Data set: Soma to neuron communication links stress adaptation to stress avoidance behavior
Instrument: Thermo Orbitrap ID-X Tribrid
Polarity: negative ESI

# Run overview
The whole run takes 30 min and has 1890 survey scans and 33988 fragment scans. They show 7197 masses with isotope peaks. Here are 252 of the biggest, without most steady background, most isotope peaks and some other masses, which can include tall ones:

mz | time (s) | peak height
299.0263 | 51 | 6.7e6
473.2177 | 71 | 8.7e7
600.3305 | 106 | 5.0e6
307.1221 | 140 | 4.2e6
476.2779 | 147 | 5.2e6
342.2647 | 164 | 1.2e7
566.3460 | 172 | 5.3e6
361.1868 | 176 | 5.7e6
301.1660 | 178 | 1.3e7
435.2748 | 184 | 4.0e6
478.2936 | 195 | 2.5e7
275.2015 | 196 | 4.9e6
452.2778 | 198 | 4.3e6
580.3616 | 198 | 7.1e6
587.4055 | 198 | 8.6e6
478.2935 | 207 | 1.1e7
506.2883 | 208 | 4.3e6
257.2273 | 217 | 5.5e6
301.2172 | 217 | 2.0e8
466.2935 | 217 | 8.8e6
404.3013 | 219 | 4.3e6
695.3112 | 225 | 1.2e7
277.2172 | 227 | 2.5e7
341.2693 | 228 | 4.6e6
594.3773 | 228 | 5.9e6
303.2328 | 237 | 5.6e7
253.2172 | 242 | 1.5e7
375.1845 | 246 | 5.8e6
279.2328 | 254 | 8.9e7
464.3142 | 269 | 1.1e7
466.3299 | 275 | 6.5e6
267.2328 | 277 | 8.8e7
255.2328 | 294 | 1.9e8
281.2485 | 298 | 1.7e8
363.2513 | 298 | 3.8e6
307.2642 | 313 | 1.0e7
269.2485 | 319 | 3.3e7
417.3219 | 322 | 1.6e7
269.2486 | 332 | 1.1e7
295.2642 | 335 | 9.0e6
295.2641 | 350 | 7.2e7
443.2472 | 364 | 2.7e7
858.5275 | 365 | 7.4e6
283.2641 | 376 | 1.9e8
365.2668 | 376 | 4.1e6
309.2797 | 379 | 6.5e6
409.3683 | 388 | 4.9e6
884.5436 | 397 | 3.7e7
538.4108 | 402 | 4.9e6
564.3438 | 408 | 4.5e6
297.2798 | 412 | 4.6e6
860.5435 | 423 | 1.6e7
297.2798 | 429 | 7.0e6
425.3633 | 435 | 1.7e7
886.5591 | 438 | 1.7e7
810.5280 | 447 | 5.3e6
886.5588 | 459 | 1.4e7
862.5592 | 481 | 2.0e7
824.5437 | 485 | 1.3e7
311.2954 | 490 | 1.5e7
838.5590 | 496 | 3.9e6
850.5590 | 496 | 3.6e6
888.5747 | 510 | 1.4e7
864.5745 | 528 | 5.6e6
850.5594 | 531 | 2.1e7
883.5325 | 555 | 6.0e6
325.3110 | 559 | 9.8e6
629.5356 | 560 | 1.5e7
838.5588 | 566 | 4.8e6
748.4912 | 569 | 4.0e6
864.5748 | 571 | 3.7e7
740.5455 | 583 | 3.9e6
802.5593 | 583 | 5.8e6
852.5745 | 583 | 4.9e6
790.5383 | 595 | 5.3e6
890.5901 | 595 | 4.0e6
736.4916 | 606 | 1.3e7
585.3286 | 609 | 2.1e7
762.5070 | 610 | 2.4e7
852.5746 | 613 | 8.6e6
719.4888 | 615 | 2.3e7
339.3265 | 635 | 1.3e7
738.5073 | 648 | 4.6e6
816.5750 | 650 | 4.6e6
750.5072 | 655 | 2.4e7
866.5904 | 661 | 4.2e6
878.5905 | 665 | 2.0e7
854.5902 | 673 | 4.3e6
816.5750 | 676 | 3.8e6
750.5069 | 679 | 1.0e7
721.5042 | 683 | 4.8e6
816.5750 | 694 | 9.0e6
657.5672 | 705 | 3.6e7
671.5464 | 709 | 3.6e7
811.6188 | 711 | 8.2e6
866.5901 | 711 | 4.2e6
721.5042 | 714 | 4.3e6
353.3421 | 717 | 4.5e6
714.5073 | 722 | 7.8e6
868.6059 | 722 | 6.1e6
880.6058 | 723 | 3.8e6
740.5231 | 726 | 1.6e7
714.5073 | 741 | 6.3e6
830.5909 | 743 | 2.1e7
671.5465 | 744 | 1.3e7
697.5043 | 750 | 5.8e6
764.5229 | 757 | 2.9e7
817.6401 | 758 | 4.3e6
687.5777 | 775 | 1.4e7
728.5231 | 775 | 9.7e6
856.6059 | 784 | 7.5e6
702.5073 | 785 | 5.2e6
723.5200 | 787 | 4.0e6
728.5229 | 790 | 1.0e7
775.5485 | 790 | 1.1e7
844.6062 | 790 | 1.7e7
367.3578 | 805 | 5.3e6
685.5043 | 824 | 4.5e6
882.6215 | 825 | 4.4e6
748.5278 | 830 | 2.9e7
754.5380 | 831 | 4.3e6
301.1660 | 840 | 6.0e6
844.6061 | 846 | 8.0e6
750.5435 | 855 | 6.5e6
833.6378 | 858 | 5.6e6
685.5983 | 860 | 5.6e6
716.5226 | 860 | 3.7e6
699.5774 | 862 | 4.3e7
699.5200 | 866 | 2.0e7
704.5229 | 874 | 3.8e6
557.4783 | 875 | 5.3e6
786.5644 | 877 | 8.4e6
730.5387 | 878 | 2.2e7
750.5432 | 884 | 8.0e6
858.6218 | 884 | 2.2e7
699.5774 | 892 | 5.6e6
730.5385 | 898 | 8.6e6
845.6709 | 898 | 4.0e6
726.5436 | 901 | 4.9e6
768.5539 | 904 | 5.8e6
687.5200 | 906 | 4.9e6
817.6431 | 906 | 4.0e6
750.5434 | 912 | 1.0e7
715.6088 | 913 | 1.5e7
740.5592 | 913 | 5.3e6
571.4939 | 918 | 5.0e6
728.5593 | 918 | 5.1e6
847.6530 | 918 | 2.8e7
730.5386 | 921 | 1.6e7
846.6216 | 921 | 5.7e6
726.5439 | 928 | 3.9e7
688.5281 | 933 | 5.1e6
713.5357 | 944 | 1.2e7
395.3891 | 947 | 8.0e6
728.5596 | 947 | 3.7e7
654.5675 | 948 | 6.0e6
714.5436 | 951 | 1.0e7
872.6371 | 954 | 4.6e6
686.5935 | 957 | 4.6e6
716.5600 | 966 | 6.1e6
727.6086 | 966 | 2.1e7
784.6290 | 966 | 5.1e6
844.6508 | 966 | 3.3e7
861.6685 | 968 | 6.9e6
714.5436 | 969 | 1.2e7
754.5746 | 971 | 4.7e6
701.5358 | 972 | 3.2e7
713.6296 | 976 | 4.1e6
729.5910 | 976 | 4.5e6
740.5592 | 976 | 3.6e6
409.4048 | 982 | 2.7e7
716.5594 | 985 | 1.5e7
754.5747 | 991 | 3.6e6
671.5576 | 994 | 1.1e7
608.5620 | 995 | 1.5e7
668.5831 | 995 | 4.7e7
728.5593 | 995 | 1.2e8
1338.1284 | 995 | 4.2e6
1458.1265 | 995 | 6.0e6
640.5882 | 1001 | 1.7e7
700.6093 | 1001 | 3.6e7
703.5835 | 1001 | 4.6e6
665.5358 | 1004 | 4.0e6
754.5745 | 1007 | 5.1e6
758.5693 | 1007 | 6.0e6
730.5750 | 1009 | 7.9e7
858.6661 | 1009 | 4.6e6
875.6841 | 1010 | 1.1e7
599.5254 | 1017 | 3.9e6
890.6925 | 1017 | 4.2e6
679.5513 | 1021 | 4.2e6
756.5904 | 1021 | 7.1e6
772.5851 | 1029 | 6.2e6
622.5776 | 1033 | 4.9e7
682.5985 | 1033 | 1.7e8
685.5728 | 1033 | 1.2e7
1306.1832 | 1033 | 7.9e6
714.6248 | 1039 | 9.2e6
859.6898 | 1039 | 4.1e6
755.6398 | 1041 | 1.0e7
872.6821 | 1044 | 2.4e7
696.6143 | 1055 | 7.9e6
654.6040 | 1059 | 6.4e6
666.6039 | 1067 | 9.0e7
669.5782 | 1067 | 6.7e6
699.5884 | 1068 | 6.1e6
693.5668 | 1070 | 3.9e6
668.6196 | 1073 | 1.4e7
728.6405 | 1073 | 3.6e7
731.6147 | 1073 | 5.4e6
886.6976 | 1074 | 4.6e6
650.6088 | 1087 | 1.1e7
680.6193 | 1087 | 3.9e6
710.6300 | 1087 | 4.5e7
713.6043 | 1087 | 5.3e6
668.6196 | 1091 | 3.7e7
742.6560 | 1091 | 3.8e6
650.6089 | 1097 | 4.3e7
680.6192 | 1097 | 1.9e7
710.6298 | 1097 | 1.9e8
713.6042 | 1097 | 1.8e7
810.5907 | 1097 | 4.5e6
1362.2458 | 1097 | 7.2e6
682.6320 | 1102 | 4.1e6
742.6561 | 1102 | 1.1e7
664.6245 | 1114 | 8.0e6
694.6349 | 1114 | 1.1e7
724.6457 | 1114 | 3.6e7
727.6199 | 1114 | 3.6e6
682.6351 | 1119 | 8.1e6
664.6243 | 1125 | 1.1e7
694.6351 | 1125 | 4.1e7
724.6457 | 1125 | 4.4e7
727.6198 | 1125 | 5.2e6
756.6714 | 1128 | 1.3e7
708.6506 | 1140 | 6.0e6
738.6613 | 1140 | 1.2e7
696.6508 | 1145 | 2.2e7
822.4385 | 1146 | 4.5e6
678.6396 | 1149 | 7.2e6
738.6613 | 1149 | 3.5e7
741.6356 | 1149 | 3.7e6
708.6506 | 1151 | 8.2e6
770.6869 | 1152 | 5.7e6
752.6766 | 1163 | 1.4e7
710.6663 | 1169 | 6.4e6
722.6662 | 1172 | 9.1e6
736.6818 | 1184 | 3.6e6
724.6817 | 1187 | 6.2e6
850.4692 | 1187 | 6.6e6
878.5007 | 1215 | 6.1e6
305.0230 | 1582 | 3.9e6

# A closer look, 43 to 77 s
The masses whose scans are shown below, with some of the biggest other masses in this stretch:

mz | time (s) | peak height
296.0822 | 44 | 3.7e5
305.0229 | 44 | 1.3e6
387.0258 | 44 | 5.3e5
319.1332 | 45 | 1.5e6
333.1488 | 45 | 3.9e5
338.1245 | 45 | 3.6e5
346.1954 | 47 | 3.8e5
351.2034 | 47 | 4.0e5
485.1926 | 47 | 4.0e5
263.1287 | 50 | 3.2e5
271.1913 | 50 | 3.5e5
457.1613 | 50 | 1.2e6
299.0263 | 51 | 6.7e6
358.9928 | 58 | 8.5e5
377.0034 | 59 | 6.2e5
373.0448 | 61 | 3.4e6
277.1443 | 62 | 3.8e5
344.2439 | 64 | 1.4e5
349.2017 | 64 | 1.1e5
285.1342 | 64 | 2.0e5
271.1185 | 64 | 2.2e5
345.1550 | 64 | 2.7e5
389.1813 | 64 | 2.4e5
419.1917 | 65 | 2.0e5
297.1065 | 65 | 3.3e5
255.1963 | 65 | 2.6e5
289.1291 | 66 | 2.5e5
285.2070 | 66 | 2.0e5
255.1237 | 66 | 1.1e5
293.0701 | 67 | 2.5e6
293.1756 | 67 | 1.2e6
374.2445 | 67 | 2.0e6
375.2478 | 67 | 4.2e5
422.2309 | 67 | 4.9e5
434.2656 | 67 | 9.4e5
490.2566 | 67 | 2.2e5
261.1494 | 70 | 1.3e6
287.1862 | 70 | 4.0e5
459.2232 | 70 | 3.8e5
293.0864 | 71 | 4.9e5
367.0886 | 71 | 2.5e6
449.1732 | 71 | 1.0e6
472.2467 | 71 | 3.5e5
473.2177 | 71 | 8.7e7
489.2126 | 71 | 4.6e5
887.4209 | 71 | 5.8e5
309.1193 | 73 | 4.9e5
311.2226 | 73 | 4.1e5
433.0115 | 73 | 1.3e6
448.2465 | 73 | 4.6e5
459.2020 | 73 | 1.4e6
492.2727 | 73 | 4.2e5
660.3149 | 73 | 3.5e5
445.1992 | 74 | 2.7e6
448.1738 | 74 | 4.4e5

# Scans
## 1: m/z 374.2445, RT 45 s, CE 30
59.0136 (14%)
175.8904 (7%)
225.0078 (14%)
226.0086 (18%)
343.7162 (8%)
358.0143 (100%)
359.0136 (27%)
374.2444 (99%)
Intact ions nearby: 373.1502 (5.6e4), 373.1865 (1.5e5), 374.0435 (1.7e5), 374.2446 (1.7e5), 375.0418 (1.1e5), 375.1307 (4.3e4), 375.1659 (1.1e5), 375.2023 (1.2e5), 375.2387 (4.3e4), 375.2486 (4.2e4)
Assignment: Reads as magnesium adduct ion (MgC17H38N2O3S-). Confidence 0.55. The spectrum may be mixed.

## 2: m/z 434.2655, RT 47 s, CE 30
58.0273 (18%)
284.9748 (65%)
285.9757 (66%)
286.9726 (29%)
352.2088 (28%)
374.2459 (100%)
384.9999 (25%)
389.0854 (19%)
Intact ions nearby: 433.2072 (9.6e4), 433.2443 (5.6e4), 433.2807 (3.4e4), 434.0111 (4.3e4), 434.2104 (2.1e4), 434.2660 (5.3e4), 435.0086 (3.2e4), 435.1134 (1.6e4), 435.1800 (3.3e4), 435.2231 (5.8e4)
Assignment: Ion formula probably C23H36N3O5-. A better scan would help confirm this. Much of the strong signal is not assigned to this ion. The spectrum may be mixed.

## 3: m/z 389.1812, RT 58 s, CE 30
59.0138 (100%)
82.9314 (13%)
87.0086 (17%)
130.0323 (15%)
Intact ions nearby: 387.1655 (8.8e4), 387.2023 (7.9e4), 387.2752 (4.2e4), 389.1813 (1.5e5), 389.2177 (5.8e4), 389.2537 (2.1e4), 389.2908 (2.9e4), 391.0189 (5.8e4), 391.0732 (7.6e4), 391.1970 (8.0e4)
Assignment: The ion is C18H29O9-. Confidence 0.94.
Annotated peaks: 59.0138 C2H3O2-; 87.0086 C3H3O3-

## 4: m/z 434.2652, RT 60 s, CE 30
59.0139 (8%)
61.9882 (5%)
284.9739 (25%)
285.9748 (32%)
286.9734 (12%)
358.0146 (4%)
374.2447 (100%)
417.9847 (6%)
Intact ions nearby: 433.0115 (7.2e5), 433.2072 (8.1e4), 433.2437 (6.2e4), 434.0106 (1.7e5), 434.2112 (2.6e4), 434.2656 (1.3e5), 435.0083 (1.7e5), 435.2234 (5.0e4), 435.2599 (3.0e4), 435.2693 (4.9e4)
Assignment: Neutral losses: C2H4O2 to 374.2447. No confident formula. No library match. The spectrum may be mixed.

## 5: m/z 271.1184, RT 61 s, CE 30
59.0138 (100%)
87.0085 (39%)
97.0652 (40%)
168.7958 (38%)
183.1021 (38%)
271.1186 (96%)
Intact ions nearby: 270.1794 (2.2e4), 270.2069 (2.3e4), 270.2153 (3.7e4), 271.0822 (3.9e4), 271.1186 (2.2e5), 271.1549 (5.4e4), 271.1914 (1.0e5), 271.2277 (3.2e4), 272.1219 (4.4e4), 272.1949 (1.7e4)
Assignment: The ion is C13H19O6-. Confidence 0.98.
Annotated peaks: 59.0138 C2H3O2-; 87.0085 C3H3O3-; 97.0652 C6H9O-; 183.1021 C10H15O3- (C3H4O3 lost); 271.1186 C13H19O6- (precursor)

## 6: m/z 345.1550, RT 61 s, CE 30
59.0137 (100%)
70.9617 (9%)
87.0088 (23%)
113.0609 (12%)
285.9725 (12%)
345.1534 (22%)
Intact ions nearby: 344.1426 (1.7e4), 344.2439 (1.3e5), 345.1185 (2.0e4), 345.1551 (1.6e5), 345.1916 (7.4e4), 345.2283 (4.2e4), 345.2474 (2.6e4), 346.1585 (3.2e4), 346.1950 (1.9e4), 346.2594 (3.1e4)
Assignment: The ion is C16H25O8-. Confidence 0.90.
Annotated peaks: 59.0137 C2H3O2-; 87.0088 C3H3O3-; 113.0609 C6H9O2-; 345.1534 C16H25O8- (precursor)

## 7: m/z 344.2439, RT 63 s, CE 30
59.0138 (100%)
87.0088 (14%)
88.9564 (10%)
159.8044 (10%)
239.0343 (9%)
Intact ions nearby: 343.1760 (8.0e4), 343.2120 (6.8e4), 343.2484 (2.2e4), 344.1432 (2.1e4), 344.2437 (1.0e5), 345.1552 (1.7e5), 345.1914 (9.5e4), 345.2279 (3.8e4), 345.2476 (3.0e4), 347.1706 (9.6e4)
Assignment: The ion is C18H34NO5-. Confidence 0.90.
Annotated peaks: 59.0138 C2H3O2-; 87.0088 C3H3O3-

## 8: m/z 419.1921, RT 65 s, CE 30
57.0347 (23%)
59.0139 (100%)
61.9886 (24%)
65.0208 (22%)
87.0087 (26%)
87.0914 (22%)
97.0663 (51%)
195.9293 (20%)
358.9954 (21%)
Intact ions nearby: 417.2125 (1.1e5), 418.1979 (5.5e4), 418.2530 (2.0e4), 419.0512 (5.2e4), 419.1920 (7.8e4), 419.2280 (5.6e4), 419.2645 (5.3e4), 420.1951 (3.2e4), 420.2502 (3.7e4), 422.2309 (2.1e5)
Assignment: The ion is C19H31O10-. Confidence 0.97.
Annotated peaks: 57.0347 C3H5O-; 59.0139 C2H3O2-; 87.0087 C3H3O3-; 97.0663 C6H9O-

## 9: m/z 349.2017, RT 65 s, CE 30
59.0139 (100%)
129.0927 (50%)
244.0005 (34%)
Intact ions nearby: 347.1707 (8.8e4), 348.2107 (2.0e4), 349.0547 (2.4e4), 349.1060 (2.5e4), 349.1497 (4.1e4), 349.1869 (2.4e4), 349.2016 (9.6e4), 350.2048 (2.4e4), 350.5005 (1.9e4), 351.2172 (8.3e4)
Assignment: The ion is C20H29O5-. Confidence 0.99.
Annotated peaks: 59.0139 C2H3O2-; 129.0927 C7H13O2-

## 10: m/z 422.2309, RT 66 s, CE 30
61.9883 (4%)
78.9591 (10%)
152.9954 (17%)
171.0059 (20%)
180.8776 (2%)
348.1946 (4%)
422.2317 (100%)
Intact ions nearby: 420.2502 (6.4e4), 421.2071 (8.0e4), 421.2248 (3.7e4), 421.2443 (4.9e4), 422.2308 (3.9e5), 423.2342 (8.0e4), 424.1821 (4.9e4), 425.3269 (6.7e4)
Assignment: Ion formula probably C19H37NO7P-. Confidence 0.62.
Annotated peaks: 78.9591 O3P-; 152.9954 C3H6O5P-; 171.0059 C3H8O6P-; 348.1946 C16H31NO5P- (C3H6O2 lost); 422.2317 C19H37NO7P- (precursor)

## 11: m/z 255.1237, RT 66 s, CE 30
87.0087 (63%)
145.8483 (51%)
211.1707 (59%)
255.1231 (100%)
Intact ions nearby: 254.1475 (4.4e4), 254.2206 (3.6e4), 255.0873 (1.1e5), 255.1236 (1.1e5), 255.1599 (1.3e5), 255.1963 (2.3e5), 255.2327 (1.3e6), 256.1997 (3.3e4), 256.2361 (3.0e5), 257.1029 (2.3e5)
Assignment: The ion is C13H19O5-. A better scan would help confirm this. The spectrum may be mixed.

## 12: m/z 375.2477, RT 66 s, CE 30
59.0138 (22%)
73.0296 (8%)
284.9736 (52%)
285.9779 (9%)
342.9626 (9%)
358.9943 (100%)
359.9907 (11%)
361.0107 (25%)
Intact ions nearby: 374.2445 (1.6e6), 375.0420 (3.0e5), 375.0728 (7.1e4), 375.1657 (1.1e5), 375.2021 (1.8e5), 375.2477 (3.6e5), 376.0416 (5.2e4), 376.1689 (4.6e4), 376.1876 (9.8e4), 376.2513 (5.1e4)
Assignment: No confident formula. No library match. The spectrum may be mixed.

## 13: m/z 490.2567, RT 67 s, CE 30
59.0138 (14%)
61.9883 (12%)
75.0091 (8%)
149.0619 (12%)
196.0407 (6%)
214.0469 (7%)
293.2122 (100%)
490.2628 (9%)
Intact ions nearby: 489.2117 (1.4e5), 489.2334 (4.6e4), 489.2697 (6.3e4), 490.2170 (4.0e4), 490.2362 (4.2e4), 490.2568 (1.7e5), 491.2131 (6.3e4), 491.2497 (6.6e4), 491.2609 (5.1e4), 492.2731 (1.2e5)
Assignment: No confident formula. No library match.

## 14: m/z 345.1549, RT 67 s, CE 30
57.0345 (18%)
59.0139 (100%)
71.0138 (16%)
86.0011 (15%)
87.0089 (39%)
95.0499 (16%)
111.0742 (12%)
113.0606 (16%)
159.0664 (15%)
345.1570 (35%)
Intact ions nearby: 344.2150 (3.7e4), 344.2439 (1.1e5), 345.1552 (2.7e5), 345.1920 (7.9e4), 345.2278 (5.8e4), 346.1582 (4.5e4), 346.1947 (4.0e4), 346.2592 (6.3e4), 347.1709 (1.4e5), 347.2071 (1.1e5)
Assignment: The ion is C16H25O8-. Confidence 0.97.
Annotated peaks: 57.0345 C3H5O-; 59.0139 C2H3O2-; 71.0138 C3H3O2-; 87.0089 C3H3O3-; 95.0499 C6H7O-; 113.0606 C6H9O2-; 159.0664 C7H11O4-; 345.1570 C16H25O8- (precursor)

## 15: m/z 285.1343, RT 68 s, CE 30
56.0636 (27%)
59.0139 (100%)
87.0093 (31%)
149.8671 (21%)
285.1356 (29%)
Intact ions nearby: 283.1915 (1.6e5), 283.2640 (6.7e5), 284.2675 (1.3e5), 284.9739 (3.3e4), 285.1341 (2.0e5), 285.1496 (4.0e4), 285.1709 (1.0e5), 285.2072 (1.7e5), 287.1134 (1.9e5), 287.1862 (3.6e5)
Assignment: Ion formula probably C14H21O6-. A better scan would help confirm this. Confidence 0.83. The spectrum may be mixed.
Annotated peaks: 59.0139 C2H3O2-; 87.0093 C3H3O3-; 285.1356 C14H21O6- (precursor)

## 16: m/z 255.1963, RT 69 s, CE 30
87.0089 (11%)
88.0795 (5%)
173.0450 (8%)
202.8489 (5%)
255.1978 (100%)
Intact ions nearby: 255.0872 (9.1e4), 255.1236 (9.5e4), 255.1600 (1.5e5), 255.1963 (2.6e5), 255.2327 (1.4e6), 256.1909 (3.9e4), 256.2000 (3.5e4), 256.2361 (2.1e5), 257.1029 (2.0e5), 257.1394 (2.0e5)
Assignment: The ion is C15H27O3-. The spectrum may be mixed.

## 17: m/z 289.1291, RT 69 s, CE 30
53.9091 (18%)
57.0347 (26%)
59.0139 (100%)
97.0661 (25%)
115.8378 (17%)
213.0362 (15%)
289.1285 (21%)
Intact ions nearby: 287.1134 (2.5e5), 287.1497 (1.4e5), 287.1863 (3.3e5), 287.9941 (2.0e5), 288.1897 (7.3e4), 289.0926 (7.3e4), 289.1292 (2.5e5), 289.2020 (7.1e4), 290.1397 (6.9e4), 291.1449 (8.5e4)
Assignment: Ion formula probably C13H21O7-. Confidence 0.77.
Annotated peaks: 57.0347 C3H5O-; 59.0139 C2H3O2-; 97.0661 C6H9O-; 289.1285 C13H21O7- (precursor)

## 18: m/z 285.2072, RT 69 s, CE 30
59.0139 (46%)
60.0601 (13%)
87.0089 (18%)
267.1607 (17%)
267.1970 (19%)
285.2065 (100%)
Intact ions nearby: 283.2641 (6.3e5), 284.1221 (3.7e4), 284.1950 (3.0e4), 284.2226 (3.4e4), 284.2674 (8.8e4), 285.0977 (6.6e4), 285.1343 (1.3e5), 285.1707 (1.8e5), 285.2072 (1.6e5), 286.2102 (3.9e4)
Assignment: The ion is C16H29O4-. Confidence 0.99.
Annotated peaks: 59.0139 C2H3O2-; 87.0089 C3H3O3-; 267.1970 C16H27O3- (H2O lost); 285.2065 C16H29O4- (precursor)

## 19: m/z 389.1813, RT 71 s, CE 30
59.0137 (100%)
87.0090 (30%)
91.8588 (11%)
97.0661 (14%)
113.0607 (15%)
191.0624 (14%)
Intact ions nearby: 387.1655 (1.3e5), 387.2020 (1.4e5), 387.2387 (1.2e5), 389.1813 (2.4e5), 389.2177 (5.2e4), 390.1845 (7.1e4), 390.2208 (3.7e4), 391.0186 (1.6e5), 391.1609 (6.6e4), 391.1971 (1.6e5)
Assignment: The ion is C18H29O9-. Confidence 0.98.
Annotated peaks: 59.0137 C2H3O2-; 87.0090 C3H3O3-; 97.0661 C6H9O-; 113.0607 C6H9O2-

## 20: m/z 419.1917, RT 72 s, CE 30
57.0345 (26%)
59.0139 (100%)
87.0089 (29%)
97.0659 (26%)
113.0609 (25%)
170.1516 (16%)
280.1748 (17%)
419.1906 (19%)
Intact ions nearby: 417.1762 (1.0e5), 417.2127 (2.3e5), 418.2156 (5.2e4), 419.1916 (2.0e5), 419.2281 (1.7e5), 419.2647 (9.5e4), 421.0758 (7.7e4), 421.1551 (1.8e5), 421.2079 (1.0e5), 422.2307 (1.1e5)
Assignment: The ion is C19H31O10-. Confidence 0.96.
Annotated peaks: 57.0345 C3H5O-; 59.0139 C2H3O2-; 87.0089 C3H3O3-; 97.0659 C6H9O-; 113.0609 C6H9O2-; 419.1906 C19H31O10- (precursor)

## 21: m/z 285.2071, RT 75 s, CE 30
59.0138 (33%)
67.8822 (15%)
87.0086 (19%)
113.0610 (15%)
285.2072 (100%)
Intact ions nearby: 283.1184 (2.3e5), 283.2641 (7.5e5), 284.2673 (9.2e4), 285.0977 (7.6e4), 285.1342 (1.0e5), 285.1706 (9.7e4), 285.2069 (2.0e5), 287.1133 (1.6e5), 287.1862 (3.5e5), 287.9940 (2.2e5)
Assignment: The ion is C16H29O4-. Confidence 0.99.
Annotated peaks: 59.0138 C2H3O2-; 87.0086 C3H3O3-; 113.0610 C6H9O2-; 285.2072 C16H29O4- (precursor)

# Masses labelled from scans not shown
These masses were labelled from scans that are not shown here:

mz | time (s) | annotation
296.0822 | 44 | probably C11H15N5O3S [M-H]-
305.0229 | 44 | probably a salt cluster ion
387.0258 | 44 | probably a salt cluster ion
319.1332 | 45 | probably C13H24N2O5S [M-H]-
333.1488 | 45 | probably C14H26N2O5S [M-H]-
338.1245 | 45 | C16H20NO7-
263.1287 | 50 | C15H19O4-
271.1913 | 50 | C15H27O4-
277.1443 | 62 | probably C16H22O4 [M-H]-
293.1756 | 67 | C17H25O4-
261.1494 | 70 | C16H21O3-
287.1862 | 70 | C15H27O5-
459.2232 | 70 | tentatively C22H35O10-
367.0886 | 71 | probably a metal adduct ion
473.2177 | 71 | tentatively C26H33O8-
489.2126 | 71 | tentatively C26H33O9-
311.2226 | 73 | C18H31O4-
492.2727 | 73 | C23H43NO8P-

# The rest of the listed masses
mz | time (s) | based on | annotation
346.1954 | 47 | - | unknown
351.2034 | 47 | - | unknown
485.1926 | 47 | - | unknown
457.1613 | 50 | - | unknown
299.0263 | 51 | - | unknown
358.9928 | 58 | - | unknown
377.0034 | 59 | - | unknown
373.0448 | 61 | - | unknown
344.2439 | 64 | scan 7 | C18H34NO5-
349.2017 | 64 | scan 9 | C20H29O5-
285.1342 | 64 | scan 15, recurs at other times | tentatively C14H21O6- (the spectrum may be mixed) (perhaps background, or a peak's tail)
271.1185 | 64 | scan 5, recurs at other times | C13H19O6- (perhaps background, or a peak's tail)
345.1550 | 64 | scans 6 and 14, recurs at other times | C16H25O8- (perhaps background, or a peak's tail)
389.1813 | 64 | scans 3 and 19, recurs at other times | C18H29O9- (perhaps background, or a peak's tail)
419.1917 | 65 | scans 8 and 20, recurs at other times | C19H31O10- (perhaps background, or a peak's tail)
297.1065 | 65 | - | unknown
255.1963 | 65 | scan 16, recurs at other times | probably C15H27O3- (the spectrum may be mixed) (perhaps background, or a peak's tail)
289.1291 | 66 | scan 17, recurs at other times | tentatively C13H21O7- (perhaps background, or a peak's tail)
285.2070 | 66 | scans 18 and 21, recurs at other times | C16H29O4- (perhaps background, or a peak's tail)
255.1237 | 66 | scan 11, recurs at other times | probably C13H19O5- (the spectrum may be mixed) (perhaps background, or a peak's tail)
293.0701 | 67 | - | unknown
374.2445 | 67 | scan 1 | probably a magnesium adduct ion
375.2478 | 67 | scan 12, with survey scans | probably an isotope peak of 374.2445
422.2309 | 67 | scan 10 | tentatively C19H37NO7P-
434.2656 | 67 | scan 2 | tentatively C23H36N3O5- (the spectrum may be mixed)
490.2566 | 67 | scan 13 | unknown
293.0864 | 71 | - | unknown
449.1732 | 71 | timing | probably [M+Cl]- of the molecule that gives 473.2177 (tentatively C24H30O6)
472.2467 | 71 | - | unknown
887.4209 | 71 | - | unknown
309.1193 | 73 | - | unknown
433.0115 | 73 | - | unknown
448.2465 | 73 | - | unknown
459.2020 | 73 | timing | probably [M+HCOO]- of the molecule that gives 473.2177 (tentatively C24H30O6)
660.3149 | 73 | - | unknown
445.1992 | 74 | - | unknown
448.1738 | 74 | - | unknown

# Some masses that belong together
- At 71 s, 3 masses probably come from one molecule, C24H30O6: 473.2177 [M+CH3COO]-, 459.2020 [M+HCOO]- and 449.1732 [M+Cl]-.